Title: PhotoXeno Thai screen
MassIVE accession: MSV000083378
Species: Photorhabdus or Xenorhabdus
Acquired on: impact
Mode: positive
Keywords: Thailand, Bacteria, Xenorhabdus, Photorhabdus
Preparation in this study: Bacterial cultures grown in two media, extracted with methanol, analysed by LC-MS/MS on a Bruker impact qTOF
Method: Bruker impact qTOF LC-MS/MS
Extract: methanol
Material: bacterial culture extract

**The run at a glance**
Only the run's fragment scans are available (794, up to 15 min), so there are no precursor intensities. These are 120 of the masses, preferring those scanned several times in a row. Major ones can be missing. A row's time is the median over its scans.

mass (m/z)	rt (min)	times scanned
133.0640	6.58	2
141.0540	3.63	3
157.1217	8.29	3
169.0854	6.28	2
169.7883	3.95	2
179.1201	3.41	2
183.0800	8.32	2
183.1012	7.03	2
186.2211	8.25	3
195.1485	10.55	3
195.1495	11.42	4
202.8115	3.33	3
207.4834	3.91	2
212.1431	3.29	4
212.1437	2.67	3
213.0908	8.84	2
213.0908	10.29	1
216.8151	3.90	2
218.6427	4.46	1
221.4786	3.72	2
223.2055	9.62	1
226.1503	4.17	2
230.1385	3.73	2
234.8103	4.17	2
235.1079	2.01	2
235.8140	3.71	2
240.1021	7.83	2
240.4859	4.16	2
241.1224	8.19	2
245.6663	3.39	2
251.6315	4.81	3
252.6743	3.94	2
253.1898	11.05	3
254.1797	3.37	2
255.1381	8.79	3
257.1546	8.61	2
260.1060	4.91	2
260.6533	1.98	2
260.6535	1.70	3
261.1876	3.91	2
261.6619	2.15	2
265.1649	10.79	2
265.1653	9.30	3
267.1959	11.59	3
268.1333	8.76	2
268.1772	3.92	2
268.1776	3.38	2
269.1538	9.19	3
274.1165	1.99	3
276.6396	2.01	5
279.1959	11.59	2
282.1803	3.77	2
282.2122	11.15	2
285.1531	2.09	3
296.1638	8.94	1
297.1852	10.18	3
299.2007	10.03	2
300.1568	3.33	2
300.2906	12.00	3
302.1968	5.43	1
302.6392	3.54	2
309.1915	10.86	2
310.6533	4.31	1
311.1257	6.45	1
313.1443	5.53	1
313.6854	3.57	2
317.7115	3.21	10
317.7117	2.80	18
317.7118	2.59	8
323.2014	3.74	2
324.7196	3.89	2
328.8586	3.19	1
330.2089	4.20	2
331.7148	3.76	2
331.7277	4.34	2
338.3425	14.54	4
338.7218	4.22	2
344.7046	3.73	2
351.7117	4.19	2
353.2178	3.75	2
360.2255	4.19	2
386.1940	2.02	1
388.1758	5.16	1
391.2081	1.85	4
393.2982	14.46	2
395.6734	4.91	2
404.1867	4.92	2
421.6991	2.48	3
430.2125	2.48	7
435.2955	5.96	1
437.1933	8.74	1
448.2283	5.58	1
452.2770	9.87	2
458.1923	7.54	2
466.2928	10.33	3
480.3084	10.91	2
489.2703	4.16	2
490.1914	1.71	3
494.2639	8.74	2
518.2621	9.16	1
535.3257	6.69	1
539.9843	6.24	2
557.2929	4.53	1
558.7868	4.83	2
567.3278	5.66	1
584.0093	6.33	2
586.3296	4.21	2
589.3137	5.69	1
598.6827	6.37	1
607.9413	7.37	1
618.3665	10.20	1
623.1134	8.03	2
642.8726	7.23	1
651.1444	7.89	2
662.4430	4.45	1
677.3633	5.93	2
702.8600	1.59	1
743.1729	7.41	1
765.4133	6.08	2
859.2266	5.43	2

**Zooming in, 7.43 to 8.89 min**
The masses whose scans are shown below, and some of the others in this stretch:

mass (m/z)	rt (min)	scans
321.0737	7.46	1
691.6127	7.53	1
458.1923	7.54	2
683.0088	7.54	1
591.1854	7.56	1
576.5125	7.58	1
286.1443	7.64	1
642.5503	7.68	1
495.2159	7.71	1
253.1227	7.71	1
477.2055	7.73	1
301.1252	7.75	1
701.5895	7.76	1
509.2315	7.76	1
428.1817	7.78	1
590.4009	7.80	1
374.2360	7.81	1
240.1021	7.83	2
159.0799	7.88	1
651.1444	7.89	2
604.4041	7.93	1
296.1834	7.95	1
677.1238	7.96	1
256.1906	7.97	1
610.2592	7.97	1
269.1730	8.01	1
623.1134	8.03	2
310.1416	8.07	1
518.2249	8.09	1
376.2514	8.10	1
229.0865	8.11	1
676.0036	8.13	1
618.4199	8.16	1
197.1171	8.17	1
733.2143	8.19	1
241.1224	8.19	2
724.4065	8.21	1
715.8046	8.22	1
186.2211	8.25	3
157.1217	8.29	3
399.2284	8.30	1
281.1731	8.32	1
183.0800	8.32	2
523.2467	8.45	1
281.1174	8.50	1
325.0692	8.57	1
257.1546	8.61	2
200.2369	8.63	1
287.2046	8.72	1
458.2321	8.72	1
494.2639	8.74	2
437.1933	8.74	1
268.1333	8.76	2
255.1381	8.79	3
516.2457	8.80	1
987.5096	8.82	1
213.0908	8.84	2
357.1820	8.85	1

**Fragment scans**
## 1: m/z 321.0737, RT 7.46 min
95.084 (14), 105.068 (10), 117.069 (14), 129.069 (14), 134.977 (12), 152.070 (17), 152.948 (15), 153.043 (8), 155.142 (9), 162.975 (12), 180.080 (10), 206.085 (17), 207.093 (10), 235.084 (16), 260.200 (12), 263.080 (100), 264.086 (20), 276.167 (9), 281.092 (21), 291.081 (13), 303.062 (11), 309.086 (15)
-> Losses from the precursor: H2O to 303.062. Tentative composition C17H14NaO5+. This ion alone may not settle the call. Some main peaks are unassigned, so the spectrum may be mixed.

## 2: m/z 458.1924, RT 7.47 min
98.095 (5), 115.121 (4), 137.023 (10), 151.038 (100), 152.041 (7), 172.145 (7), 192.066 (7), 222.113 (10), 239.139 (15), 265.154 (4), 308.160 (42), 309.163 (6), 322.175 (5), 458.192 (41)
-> Assigned ions: 239.139 C12H19N2O3+, 222.113 C12H16NO3+, 151.038 C8H7O3+, 137.023 C7H5O3+. Ion C23H28N3O7+, likely [M+H]+ of C23H27N3O7; structure open. Class: Benzene and substituted derivatives.
Ranked candidates for C23H27N3O7 [M+H]+:
- COc1cccc(C(=O)NCCCCNC(=O)C2N=C(c3cccc(O)c3O)OC2C)c1O (in silico) 0.11
- other 0.89

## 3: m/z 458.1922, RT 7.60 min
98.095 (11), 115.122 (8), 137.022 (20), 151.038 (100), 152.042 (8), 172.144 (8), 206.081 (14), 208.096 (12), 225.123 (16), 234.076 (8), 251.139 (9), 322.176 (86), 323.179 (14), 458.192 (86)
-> Ion C23H28N3O7+, likely [M+H]+ of C23H27N3O7; structure open. Class: Benzene and substituted derivatives. This scan alone may not settle the call.

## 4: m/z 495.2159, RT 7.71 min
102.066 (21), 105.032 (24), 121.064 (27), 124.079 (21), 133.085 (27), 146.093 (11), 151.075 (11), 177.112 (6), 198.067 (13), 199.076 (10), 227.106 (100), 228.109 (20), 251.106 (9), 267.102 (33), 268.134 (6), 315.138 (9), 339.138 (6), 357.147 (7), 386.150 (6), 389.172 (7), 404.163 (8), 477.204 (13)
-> Losses from the precursor: H2O to 477.204. Ranked ion formulas (unconfirmed): C23H36NaO10+ 0.19. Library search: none.

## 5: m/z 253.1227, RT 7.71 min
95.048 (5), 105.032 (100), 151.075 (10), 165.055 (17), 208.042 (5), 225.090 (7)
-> Ranked ion formulas (unconfirmed): C17H17O2+ 0.19. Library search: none.

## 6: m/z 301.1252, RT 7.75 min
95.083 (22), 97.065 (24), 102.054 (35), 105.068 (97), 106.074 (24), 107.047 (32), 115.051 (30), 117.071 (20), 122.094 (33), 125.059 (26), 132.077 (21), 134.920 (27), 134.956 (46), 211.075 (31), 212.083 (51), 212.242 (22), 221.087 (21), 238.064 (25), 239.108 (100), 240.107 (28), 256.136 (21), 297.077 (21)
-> Fragments with one fitting formula: 102.054 C4H8NO2+. Formula: undetermined. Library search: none.

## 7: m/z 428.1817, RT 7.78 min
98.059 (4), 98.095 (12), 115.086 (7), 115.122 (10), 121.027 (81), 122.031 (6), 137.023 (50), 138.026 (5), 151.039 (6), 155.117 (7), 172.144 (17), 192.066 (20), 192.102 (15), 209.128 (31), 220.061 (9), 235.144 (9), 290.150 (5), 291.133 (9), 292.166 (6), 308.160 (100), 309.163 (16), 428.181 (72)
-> Assigned ions: 209.128 C11H17N2O2+, 137.023 C7H5O3+, 121.027 C7H5O2+. Ion C22H26N3O6+, likely [M+H]+ of C22H25N3O6; structure open. Class: Benzene and substituted derivatives.
Ranked candidates for C22H25N3O6 [M+H]+:
- CC1OC(c2cccc(O)c2O)=NC1C(=O)NCCCCNC(=O)c1ccccc1O (in silico) 0.20
- other 0.80

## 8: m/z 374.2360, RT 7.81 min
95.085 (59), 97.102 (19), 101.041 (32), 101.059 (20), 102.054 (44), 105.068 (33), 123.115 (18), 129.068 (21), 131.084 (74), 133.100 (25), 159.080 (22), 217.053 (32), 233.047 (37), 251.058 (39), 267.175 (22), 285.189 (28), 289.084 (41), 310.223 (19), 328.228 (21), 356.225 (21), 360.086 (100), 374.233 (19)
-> Losses from the precursor: H2O to 356.225, CH2O2 to 328.228, CH2O2 + H2O to 310.223. Fragments with one fitting formula: 102.054 C4H8NO2+, 97.102 C7H13+. Formula: undetermined. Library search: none.

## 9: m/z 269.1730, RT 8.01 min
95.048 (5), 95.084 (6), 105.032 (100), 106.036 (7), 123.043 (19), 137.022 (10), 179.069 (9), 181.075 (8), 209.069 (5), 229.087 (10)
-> Fragment formulas: 123.043 C7H7O2+, 105.032 C7H5O+. Tentative composition C15H25O4+.
Ranked candidates for C15H24O4 [M+H]+:
- bis(tert-butylperoxy)methylbenzene, CC(C)(C)OOC(OOC(C)(C)C)c1ccccc1 0.14
- [3-ethoxy-2-(3-methoxy-3-methylbutoxy)phenyl]methanol, CCOc1cccc(CO)c1OCCC(C)(C)OC 0.04
- CCOc1cccc(CO)c1OCC(C)(O)C(C)C 0.03
- other 0.79

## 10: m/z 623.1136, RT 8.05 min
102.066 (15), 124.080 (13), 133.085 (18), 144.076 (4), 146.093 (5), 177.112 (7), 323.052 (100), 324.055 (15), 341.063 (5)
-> Ion formula C32H24NaO12+; adduct and structure open.

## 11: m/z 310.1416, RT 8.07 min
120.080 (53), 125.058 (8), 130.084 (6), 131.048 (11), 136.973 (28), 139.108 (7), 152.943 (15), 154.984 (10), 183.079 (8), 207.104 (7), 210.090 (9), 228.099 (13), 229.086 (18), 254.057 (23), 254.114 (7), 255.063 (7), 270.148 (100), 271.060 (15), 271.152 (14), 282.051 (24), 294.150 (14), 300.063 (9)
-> Tentative composition C16H24NO3S+. This scan alone may not settle the call.

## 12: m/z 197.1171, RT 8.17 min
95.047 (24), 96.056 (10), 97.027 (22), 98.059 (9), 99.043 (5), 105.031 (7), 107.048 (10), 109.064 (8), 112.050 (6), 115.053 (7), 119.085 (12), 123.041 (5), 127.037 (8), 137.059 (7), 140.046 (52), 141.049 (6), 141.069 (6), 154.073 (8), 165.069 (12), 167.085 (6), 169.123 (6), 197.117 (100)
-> Losses from the precursor: CO to 169.123. Assigned ions: 119.085 C9H11+, 107.048 C7H7O+, 97.027 C5H5O2+, 95.047 C6H7O+. Tentative composition C11H17O3+.
Ranked candidates for C11H16O3 [M+H]+:
- 2,6-Dimethoxy-4-propylphenol, CCCc1cc(OC)c(O)c(OC)c1 0.11
- other 0.89

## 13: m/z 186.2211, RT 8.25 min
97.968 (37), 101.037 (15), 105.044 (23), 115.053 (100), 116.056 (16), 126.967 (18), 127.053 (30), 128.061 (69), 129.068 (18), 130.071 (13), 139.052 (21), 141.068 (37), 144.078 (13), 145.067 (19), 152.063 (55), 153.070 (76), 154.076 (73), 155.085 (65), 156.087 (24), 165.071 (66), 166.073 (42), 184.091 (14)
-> Tentative composition C12H28N+. Some main peaks are unassigned, so the spectrum may be mixed.

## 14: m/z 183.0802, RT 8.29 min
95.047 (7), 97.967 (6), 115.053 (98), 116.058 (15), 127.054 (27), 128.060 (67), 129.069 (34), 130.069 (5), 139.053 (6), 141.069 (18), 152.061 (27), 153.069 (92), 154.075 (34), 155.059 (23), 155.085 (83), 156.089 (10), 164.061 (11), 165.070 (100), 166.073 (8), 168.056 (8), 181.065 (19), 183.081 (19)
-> Assigned product ions: 165.070 C13H9+, 153.069 C12H9+, 115.053 C9H7+. Ion formula C13H11O+; adduct and structure open.

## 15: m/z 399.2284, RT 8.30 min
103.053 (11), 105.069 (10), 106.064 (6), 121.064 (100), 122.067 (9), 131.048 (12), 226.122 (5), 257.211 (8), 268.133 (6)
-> Ranked ion formulas (unconfirmed): C20H35N2O4S+ 0.27. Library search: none.

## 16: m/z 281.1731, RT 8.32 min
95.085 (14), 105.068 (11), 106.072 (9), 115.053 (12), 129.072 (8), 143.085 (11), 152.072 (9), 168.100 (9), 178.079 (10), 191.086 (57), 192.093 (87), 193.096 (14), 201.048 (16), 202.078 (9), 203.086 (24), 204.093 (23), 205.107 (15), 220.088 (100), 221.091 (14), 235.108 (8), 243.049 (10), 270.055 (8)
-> Ranked ion formulas (unconfirmed): C17H21N4+ 0.10. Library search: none.

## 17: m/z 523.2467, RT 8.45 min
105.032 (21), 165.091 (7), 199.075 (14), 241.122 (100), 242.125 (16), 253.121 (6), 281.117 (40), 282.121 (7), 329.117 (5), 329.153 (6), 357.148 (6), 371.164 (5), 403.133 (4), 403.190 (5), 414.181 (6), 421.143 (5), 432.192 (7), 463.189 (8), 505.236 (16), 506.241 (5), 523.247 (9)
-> Losses from the precursor: H2O to 505.236. Ranked ion formulas (unconfirmed): C22H39N2O12+ 0.24; C25H40NaO10+ 0.09. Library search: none.

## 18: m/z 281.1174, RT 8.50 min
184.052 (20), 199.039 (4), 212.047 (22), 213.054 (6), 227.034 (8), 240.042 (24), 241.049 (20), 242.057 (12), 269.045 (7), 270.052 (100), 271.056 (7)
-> Reads as metal adduct ion.

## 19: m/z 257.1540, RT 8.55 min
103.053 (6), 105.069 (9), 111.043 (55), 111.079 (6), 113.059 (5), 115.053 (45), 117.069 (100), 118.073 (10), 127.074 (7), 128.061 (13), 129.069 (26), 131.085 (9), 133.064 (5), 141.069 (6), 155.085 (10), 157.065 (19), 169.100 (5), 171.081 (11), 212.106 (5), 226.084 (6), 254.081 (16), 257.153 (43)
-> Ranked ion formulas (unconfirmed): C17H21O2+ 0.31. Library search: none.

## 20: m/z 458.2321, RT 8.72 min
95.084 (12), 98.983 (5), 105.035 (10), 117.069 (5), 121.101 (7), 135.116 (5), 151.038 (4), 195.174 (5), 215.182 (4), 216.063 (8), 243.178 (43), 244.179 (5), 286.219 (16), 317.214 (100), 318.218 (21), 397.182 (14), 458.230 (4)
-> Losses from the precursor: C2H8NO4P to 317.214. Tentative composition C22H37NO7P+.

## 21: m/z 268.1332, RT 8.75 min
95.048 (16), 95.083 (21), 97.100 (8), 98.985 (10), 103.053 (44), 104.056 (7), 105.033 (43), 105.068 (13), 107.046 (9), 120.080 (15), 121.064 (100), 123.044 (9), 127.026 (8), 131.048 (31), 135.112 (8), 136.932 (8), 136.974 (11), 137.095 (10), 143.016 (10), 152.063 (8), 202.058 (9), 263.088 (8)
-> Fragment formulas: 131.048 C9H7O+, 121.064 C8H9O+, 105.033 C7H5O+, 103.053 C8H7+, 95.083 C7H11+, 95.048 C6H7O+. Tentative composition C17H18NO2+.
Ranked candidates for C17H17NO2 [M+H]+:
- N-trans-cinnamoyltyramine, O=C(C=Cc1ccccc1)NCCc1ccc(O)cc1 0.21
- other 0.79

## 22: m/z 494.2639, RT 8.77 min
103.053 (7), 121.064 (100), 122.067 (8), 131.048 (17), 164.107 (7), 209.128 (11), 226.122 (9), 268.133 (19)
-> Assigned product ions: 268.133 C17H18NO2+, 131.048 C9H7O+, 121.064 C8H9O+. Tentative composition C28H36N3O5+.

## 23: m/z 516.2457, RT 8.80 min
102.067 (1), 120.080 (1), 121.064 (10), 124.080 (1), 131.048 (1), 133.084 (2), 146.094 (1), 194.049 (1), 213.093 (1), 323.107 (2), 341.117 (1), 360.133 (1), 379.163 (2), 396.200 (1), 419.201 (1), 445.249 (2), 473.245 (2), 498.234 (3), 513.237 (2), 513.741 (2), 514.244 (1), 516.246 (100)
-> Losses from the precursor: H2O to 498.234. Ion C28H35N3NaO5+, likely [M+Na]+ of C28H35N3O5; structure open. This ion alone may not settle the call.

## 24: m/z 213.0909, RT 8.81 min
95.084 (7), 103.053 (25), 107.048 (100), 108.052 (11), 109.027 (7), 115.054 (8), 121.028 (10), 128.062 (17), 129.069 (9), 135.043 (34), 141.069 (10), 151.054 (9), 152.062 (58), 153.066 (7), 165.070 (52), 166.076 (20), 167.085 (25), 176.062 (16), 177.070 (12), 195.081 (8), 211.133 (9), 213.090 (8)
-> Peaks explained: 177.070 C14H9+, 167.085 C13H11+, 165.070 C13H9+, 135.043 C8H7O2+, 107.048 C7H7O+, 103.053 C8H7+. Ion formula C14H13O2+; adduct and structure open.

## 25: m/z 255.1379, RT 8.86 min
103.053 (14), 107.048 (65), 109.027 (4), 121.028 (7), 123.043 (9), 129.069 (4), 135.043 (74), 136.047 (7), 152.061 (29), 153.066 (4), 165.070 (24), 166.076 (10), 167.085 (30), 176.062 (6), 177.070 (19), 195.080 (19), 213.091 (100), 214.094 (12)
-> Reads as calcium adduct ion (CaC14H24Na+).

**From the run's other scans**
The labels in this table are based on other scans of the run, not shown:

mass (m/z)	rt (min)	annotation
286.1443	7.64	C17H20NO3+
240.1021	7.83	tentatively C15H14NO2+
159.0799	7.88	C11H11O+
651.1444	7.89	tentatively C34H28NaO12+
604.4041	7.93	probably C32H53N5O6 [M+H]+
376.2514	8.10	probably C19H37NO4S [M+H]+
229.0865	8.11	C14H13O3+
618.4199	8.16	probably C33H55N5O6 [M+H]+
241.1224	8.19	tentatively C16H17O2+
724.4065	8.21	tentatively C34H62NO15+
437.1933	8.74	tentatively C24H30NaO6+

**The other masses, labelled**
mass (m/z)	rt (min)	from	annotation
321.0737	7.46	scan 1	tentatively C17H14NaO5+ (the spectrum may be mixed)
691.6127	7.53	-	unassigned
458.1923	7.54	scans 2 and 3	probably C23H27N3O7 [M+H]+
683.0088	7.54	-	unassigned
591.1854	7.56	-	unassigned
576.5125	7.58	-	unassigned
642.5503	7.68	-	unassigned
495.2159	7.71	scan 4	unassigned
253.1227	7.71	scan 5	unassigned
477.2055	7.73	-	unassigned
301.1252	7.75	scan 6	unassigned
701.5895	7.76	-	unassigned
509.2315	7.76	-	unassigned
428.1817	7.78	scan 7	probably C22H25N3O6 [M+H]+
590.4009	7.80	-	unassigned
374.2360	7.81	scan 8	unassigned
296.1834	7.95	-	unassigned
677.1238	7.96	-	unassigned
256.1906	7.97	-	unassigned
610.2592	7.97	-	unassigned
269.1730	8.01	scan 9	tentatively C15H25O4+
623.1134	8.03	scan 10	C32H24NaO12+
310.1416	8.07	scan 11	tentatively C16H24NO3S+
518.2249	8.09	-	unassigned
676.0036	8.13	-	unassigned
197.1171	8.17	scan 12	tentatively C11H17O3+
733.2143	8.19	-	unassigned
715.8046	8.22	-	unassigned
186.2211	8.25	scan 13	tentatively C12H28N+ (the spectrum may be mixed)
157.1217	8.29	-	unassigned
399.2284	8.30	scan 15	unassigned
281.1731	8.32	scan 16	unassigned
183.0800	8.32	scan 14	C13H11O+
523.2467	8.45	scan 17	unassigned
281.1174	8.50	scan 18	probably a metal adduct ion
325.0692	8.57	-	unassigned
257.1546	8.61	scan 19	unassigned
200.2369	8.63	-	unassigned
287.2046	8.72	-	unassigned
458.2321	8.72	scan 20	tentatively C22H37NO7P+
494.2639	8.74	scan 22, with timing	probably [M+H]+ of the molecule that gives 516.2457 (C28H35N3O5)
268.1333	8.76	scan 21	tentatively C17H18NO2+
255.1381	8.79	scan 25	probably a calcium adduct ion
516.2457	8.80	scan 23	probably C28H35N3O5 [M+Na]+
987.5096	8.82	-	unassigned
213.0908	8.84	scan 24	C14H13O2+
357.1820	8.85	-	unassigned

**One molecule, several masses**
- At 8.80 min, 2 masses probably come from one molecule, C28H35N3O5: 516.2457 [M+Na]+ and 494.2639 [M+H]+.